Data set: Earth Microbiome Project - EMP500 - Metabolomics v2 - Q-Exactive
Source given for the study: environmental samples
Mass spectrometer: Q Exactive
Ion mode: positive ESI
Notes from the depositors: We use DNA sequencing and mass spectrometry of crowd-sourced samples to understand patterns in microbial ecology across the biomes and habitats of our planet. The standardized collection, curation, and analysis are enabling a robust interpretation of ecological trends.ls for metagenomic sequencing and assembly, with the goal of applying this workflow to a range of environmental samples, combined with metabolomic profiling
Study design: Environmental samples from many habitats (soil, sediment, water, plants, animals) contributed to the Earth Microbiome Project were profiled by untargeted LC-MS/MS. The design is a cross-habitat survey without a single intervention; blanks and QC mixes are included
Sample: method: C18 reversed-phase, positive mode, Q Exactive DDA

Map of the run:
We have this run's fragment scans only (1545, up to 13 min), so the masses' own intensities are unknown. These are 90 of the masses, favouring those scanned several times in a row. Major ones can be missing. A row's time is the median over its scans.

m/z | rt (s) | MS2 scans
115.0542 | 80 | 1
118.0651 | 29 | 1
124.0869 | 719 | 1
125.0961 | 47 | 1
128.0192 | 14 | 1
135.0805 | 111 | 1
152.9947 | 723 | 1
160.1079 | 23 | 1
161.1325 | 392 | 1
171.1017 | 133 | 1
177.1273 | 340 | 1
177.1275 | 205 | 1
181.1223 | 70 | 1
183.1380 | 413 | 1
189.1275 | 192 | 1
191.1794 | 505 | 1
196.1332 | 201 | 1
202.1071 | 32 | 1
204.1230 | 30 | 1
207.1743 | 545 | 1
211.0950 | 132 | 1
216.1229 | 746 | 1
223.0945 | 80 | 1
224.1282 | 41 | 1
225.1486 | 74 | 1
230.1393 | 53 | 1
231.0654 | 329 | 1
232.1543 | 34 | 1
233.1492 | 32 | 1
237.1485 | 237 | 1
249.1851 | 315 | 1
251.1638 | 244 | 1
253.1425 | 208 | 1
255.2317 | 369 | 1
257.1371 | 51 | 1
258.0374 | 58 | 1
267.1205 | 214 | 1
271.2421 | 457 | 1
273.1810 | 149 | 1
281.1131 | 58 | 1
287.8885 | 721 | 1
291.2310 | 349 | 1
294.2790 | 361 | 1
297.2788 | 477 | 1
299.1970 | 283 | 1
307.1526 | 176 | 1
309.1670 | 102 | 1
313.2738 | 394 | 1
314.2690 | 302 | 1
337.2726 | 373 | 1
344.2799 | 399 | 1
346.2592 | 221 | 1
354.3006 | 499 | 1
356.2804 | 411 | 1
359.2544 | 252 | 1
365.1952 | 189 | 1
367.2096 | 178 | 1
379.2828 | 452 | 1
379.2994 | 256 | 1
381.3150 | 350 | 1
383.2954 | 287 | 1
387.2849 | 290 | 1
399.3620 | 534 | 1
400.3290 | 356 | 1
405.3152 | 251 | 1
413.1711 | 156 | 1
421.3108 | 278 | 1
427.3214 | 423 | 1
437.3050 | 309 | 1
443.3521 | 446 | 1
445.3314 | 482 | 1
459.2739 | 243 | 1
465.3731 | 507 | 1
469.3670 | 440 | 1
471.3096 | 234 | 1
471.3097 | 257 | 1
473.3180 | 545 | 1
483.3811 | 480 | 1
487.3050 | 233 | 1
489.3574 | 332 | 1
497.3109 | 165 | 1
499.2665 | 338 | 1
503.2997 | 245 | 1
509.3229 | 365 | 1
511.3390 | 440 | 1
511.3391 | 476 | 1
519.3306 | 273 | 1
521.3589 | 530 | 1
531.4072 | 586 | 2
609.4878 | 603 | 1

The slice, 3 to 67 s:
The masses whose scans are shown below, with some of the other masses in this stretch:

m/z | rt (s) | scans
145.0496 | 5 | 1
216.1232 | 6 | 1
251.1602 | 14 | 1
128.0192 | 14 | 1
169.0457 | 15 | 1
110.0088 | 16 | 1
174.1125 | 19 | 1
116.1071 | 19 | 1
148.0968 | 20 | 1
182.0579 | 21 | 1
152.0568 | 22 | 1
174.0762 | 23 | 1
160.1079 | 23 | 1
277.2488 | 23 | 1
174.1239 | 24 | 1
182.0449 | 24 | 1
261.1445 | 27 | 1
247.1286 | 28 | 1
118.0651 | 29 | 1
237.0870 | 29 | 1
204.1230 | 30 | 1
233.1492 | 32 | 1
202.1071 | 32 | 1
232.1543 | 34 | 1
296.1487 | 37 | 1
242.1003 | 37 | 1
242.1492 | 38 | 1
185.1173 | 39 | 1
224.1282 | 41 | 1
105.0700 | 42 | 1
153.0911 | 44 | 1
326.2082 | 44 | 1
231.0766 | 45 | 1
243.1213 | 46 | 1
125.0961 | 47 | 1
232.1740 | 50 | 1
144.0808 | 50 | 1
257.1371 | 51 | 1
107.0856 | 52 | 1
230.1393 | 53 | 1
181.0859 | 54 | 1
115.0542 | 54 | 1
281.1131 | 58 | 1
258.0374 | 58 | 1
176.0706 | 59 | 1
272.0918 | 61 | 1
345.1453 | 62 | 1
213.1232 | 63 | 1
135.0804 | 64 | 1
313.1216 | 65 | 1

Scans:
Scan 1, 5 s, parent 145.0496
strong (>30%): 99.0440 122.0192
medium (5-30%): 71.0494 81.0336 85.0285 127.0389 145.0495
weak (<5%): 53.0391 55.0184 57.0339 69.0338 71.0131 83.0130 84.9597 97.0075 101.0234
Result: Composition C6H9O4+; not identified further.
Annotated peaks: 53.0391: C4H5+ loss of C2H4O4; 71.0494: C4H7O+ loss of C2H2O3; 81.0336: C5H5O+ loss of CH2O2 + H2O; 83.0130: C4H3O2+ loss of C2H6O2; 85.0285: C4H5O2+ loss of C2H4O2; 99.0440: C5H7O2+ loss of CH2O2; 127.0389: C6H7O3+ loss of H2O; 145.0495: C6H9O4+ precursor

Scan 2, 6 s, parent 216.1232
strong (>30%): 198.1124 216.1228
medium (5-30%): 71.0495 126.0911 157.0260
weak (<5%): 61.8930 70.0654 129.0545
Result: Composition C10H18NO4+; not identified further.
Annotated peaks: 70.0654: C4H8N+; 71.0495: C4H7O+; 126.0911: C7H12NO+ loss of C3H6O3; 129.0545: C6H9O3+ loss of C4H9NO; 198.1124: C10H16NO3+ loss of H2O; 216.1228: C10H18NO4+ precursor

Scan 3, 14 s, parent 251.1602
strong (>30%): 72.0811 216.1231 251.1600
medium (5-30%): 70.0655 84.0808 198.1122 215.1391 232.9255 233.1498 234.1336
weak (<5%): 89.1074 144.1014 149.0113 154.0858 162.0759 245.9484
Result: Likely formula C10H22N2O5 ([M+H]+, ion C10H23N2O5+). Likely class: Organooxygen compounds.
Annotated peaks: 70.0655: C4H8N+; 72.0811: C4H10N+; 84.0808: C5H10N+; 89.1074: C4H13N2+; 198.1122: C10H16NO3+ loss of 2 H2O + NH3; 215.1391: C10H19N2O3+ loss of 2 H2O; 216.1231: C10H18NO4+ loss of H2O + NH3; 233.1498: C10H21N2O4+ loss of H2O; 234.1336: C10H20NO5+ loss of NH3; 251.1600: C10H23N2O5+ precursor
Ranked candidates for C10H22N2O5 [M+H]+: NCCCCNCC(=O)C(O)C(O)C(O)CO (in silico), p=0.05; NCCCCNC1C(O)OC(CO)C(O)C1O (in silico), p=0.04; NCCCCNCC1(O)OC(CO)C(O)C1O (in silico), p=0.04; NCCCCNC(C=O)C(O)C(O)C(O)CO (in silico), p=0.03; other, p=0.84

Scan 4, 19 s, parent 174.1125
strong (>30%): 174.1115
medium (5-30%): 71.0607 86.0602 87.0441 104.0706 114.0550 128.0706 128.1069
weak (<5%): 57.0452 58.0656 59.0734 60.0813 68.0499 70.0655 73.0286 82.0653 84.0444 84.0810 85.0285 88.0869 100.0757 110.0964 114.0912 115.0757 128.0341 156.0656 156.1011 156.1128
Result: Likely formula C8H15NO3 ([M+H]+, ion C8H16NO3+).
Annotated peaks: 58.0656: C3H8N+; 60.0813: C3H10N+; 68.0499: C4H6N+; 70.0655: C4H8N+; 73.0286: C3H5O2+; 82.0653: C5H8N+ loss of C3H8O3; 84.0810: C5H10N+ loss of C3H6O3; 85.0285: C4H5O2+ loss of C4H11NO; 86.0602: C4H8NO+ loss of C4H8O2; 87.0441: C4H7O2+ loss of C4H9NO; 100.0757: C5H10NO+ loss of C3H6O2; 104.0706: C4H10NO2+ loss of C4H6O; 114.0550: C5H8NO2+ loss of C3H8O; 114.0912: C6H12NO+ loss of C2H4O2; 128.0706: C6H10NO2+ loss of C2H6O; 128.1069: C7H14NO+ loss of CH2O2; 156.1011: C8H14NO2+ loss of H2O; 174.1115: C8H16NO3+ precursor

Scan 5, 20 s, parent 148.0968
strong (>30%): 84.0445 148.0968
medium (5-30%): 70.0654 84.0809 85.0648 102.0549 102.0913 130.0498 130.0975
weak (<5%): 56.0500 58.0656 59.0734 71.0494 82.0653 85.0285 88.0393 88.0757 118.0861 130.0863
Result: Composition C6H14NO3+; not identified further.
Annotated peaks: 70.0654: C4H8N+ loss of C2H6O3; 84.0445: C4H6NO+; 84.0809: C5H10N+ loss of CH2O2 + H2O; 85.0648: C5H9O+ loss of CH5NO2; 102.0549: C4H8NO2+ loss of C2H6O; 102.0913: C5H12NO+ loss of CH2O2; 148.0968: C6H14NO3+ precursor

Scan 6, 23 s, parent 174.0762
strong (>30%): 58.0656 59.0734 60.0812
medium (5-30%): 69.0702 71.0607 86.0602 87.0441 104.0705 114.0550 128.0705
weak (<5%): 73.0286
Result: Tentatively [(Z)-1,2-dicarboxyethenyl]-trimethylazanium, C[N+](C)(C)C(=CC(=O)O)C(=O)O (C7H12NO4, [M]+).
Annotated peaks: 58.0656: C3H8N+; 60.0812: C3H10N+; 69.0702: C5H9+; 86.0602: C4H8NO+ loss of C3H4O3; 87.0441: C4H7O2+ loss of C3H5NO2; 104.0705: C4H10NO2+ loss of C3H2O2; 114.0550: C5H8NO2+ loss of C2H4O2; 128.0705: C6H10NO2+ loss of CH2O2
Ranked candidates for C7H12NO4 [M]+: [(Z)-1,2-dicarboxyethenyl]-trimethylazanium, C[N+](C)(C)C(=CC(=O)O)C(=O)O, p=0.65; other, p=0.35

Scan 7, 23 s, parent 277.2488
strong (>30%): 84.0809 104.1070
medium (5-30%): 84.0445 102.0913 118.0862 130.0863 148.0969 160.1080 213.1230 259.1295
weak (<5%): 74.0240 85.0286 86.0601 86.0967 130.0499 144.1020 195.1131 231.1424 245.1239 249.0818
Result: Small ions: 148.0969 C6H14NO3+, 118.0862 C5H12NO2+, 104.1070 C5H14NO+, 102.0913 C5H12NO+. Tentative formulas, best first: C14H33N2O3+, score 0.35. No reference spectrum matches.

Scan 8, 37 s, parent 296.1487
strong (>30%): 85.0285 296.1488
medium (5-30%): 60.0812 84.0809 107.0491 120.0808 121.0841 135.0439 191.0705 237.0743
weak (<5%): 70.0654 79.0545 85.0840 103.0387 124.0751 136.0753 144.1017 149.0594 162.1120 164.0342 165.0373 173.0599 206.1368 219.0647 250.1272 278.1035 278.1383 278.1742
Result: Tentative composition C15H22NO5+.
Annotated peaks: 60.0812: C3H10N+; 70.0654: C4H8N+; 79.0545: C6H7+; 84.0809: C5H10N+; 85.0285: C4H5O2+; 103.0387: C4H7O3+; 107.0491: C7H7O+; 120.0808: C8H10N+; 135.0439: C8H7O2+; 136.0753: C8H10NO+; 144.1017: C7H14NO2+; 149.0594: C9H9O2+; 162.1120: C7H16NO3+; 191.0705: C11H11O3+; 219.0647: C12H11O4+; 278.1383: C15H20NO4+ loss of H2O; 296.1488: C15H22NO5+ precursor

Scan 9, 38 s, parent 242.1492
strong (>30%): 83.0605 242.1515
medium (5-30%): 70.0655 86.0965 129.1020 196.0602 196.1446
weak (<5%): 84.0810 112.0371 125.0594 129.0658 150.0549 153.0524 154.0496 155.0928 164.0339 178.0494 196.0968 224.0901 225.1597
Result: Neutral losses: CH2O2 to 196.1446. Tentative formulas, best first: C11H20N3O3+, score 0.66. The first would be C11H19N3O3 as [M+H]+. Under C11H20N3O3+: assigned ions: 196.1446 C10H18N3O+, 129.1020 C6H13N2O+, 86.0965 C5H12N+, 83.0605 C4H7N2+, 70.0655 C4H8N+. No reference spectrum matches.

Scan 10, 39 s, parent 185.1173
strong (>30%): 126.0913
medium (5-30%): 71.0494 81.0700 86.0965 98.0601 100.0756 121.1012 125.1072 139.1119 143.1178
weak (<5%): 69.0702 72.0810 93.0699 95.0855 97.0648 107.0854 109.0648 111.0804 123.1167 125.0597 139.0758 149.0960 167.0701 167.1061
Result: Small ions: 143.1178 C7H15N2O+, 139.1119 C9H15O+, 126.0913 C7H12NO+, 125.1072 C7H13N2+, 81.0700 C6H9+, 71.0494 C4H7O+. No formula scored well. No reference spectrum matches.

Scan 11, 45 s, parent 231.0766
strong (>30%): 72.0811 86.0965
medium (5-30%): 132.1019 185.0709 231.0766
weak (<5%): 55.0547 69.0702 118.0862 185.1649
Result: No formula scored well. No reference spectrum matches.

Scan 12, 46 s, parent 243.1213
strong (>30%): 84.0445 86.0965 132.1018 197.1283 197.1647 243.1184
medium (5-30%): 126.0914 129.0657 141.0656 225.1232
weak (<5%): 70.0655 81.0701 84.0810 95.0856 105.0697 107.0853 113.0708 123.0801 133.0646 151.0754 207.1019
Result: Tentative composition C11H16N4NaO+. This ion alone may not settle the call.
Annotated peaks: 84.0445: C4H6NO+; 86.0965: C5H12N+; 126.0914: C7H12NO+

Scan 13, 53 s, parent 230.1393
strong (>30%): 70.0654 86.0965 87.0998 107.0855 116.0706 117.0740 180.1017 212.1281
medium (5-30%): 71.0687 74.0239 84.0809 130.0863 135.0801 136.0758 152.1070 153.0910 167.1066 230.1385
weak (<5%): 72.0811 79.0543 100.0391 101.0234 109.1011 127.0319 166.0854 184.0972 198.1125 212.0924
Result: Likely formula C11H19NO4 ([M+H]+, ion C11H20NO4+).
Annotated peaks: 70.0654: C4H8N+; 74.0239: C2H4NO2+; 84.0809: C5H10N+; 86.0965: C5H12N+; 107.0855: C8H11+; 116.0706: C5H10NO2+; 130.0863: C6H12NO2+; 135.0801: C9H11O+; 136.0758: C8H10NO+; 152.1070: C9H14NO+ loss of C2H6O3; 153.0910: C9H13O2+ loss of C2H7NO2; 167.1066: C10H15O2+ loss of CH5NO2; 180.1017: C10H14NO2+; 184.0972: C9H14NO3+ loss of C2H6O; 198.1125: C10H16NO3+ loss of CH4O; 212.1281: C11H18NO3+ loss of H2O; 230.1385: C11H20NO4+ precursor

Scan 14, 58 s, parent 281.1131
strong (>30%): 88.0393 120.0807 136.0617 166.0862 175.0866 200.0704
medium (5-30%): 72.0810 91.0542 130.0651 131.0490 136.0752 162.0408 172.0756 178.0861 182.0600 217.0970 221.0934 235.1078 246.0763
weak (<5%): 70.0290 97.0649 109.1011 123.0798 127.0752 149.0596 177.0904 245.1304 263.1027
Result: [M+H]+ of C13H16N2O5; probably Asp-Phe, NC(CC(=O)O)C(=O)NC(Cc1ccccc1)C(=O)O or a near isomer. Likely class: Carboxylic acids and derivatives.
Annotated peaks: 70.0290: C3H4NO+; 72.0810: C4H10N+; 88.0393: C3H6NO2+; 91.0542: C7H7+; 120.0807: C8H10N+; 123.0798: C8H11O+; 130.0651: C9H8N+; 131.0490: C9H7O+; 136.0752: C8H10NO+; 149.0596: C9H9O2+; 166.0862: C9H12NO2+; 172.0756: C11H10NO+; 175.0866: C10H11N2O+; 178.0861: C10H12NO2+; 182.0600: C12H8NO+; 200.0704: C12H10NO2+; 217.0970: C12H13N2O2+ loss of CH2O2 + H2O; 235.1078: C12H15N2O3+ loss of CH2O2; 246.0763: C13H12NO4+ loss of H2O + NH3; 263.1027: C13H15N2O4+ loss of H2O

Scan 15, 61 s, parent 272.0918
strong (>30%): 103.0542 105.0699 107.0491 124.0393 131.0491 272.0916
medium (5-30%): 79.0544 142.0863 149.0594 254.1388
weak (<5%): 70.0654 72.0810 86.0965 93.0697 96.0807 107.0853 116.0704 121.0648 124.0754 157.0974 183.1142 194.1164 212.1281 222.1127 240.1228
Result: Likely formula C15H14NO4 ([M]+, ion C15H14NO4+).
Annotated peaks: 70.0654: C4H8N+; 79.0544: C6H7+; 103.0542: C8H7+; 105.0699: C8H9+; 107.0491: C7H7O+; 124.0393: C6H6NO2+; 124.0754: C7H10NO+; 131.0491: C9H7O+; 149.0594: C9H9O2+; 272.0916: C15H14NO4+ precursor
Ranked candidates for C15H14NO4 [M]+: O=C(O)c1ccc[n+](C(Cc2ccccc2)C(=O)O)c1 (in silico), p=0.14; O=C(O)c1cc[n+](C(Cc2ccccc2)C(=O)O)cc1 (in silico), p=0.07; other, p=0.79

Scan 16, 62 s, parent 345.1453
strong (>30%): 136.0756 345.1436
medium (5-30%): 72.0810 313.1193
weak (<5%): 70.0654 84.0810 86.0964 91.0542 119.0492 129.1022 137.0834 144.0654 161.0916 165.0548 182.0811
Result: [M+H]+ of C18H20N2O5. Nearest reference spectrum Tyr-Tyr, NC(Cc1ccc(O)cc1)C(O)=NC(Cc1ccc(O)cc1)C(=O)O; the fit is partial, so an isomer is as likely. Class: Carboxylic acids and derivatives.
Annotated peaks: 91.0542: C7H7+; 119.0492: C8H7O+; 136.0756: C8H10NO+; 165.0548: C9H9O3+; 182.0811: C9H12NO3+; 345.1436: C18H21N2O5+ precursor

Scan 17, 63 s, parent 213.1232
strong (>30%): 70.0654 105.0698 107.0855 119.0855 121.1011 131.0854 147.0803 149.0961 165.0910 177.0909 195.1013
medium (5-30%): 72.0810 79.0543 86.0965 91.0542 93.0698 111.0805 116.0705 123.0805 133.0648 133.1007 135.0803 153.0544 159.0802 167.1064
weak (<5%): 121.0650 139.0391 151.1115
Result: Likely formula C10H16N2O3 ([M+H]+, ion C10H17N2O3+).
Annotated peaks: 70.0654: C4H8N+; 72.0810: C4H10N+; 79.0543: C6H7+; 86.0965: C5H12N+; 91.0542: C7H7+; 93.0698: C7H9+; 105.0698: C8H9+; 107.0855: C8H11+; 111.0805: C7H11O+; 116.0705: C5H10NO2+ loss of C5H7NO; 119.0855: C9H11+ loss of CH6N2O3; 121.0650: C8H9O+ loss of C2H8N2O2; 123.0805: C8H11O+ loss of C2H6N2O2; 133.0648: C9H9O+; 135.0803: C9H11O+ loss of CH6N2O2; 139.0391: C7H7O3+ loss of C3H10N2; 153.0544: C8H9O3+ loss of C2H8N2
Ranked candidates for C10H16N2O3 [M+H]+: Pro-Pro, O=C(O)C1CCCN1C(=O)C1CCCN1, p=0.42; other, p=0.58

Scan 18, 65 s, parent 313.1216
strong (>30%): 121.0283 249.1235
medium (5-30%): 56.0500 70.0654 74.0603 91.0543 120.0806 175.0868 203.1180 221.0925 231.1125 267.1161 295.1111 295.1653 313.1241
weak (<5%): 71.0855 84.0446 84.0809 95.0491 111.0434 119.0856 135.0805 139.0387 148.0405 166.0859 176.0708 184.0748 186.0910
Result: Likely formula C14H20N2O4S ([M+H]+, ion C14H21N2O4S+). Likely class: Carboxylic acids and derivatives.
Annotated peaks: 56.0500: C3H6N+; 70.0654: C4H8N+; 74.0603: C3H8NO+; 91.0543: C7H7+; 120.0806: C8H10N+; 121.0283: C7H5O2+; 139.0387: C7H7O3+; 175.0868: C10H11N2O+; 186.0910: C12H12NO+; 203.1180: C12H15N2O+; 221.0925: C11H13N2O3+ loss of C3H8OS; 231.1125: C13H15N2O2+; 249.1235: C13H17N2O3+ loss of CH4OS; 267.1161: C13H19N2O2S+ loss of CH2O2; 295.1111: C14H19N2O3S+ loss of H2O; 313.1241: C14H21N2O4S+ precursor
Ranked candidates for C14H20N2O4S [M+H]+: CS(=O)CCC(N)C(=O)NC(Cc1ccccc1)C(=O)O (in silico), p=0.22; other, p=0.78

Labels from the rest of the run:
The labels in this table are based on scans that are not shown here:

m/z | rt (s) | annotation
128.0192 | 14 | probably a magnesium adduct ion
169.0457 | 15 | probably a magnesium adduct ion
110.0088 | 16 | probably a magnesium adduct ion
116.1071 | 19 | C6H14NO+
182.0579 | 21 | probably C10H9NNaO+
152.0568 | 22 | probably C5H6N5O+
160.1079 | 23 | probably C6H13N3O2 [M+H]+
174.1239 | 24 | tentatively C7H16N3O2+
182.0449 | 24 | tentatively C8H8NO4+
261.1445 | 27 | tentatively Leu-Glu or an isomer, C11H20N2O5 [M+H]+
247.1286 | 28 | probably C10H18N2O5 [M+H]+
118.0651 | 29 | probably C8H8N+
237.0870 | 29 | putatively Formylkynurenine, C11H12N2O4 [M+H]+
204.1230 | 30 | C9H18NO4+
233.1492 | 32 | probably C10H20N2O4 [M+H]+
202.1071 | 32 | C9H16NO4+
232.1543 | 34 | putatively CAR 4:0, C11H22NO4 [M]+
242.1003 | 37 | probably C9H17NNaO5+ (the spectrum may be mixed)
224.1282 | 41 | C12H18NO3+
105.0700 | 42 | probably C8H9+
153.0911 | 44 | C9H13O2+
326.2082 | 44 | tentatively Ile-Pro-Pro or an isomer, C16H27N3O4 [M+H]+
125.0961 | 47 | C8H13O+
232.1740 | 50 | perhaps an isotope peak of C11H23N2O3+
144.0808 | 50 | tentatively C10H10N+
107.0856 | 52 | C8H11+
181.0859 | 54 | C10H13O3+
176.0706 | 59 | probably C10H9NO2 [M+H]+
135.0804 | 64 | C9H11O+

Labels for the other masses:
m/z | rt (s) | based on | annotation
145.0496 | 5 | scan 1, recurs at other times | C6H9O4+ (perhaps background, or a peak's tail)
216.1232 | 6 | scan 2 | C10H18NO4+
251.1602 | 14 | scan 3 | probably C10H22N2O5 [M+H]+
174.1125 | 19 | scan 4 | probably C8H15NO3 [M+H]+
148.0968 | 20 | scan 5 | C6H14NO3+
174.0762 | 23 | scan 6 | tentatively [(Z)-1,2-dicarboxyethenyl]-trimethylazanium, C7H12NO4 [M]+
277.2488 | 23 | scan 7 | no label
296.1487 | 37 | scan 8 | tentatively C15H22NO5+
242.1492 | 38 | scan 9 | no label
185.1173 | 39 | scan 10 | no label
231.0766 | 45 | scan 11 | no label
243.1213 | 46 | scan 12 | tentatively C11H16N4NaO+
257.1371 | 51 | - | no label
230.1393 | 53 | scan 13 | probably C11H19NO4 [M+H]+
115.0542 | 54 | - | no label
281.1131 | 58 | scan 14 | likely Asp-Phe or an isomer, C13H16N2O5 [M+H]+
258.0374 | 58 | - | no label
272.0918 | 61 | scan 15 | probably C15H14NO4 [M]+
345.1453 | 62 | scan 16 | tentatively Tyr-Tyr or an isomer, C18H20N2O5 [M+H]+
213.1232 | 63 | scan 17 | probably C10H16N2O3 [M+H]+
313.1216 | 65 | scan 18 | probably C14H20N2O4S [M+H]+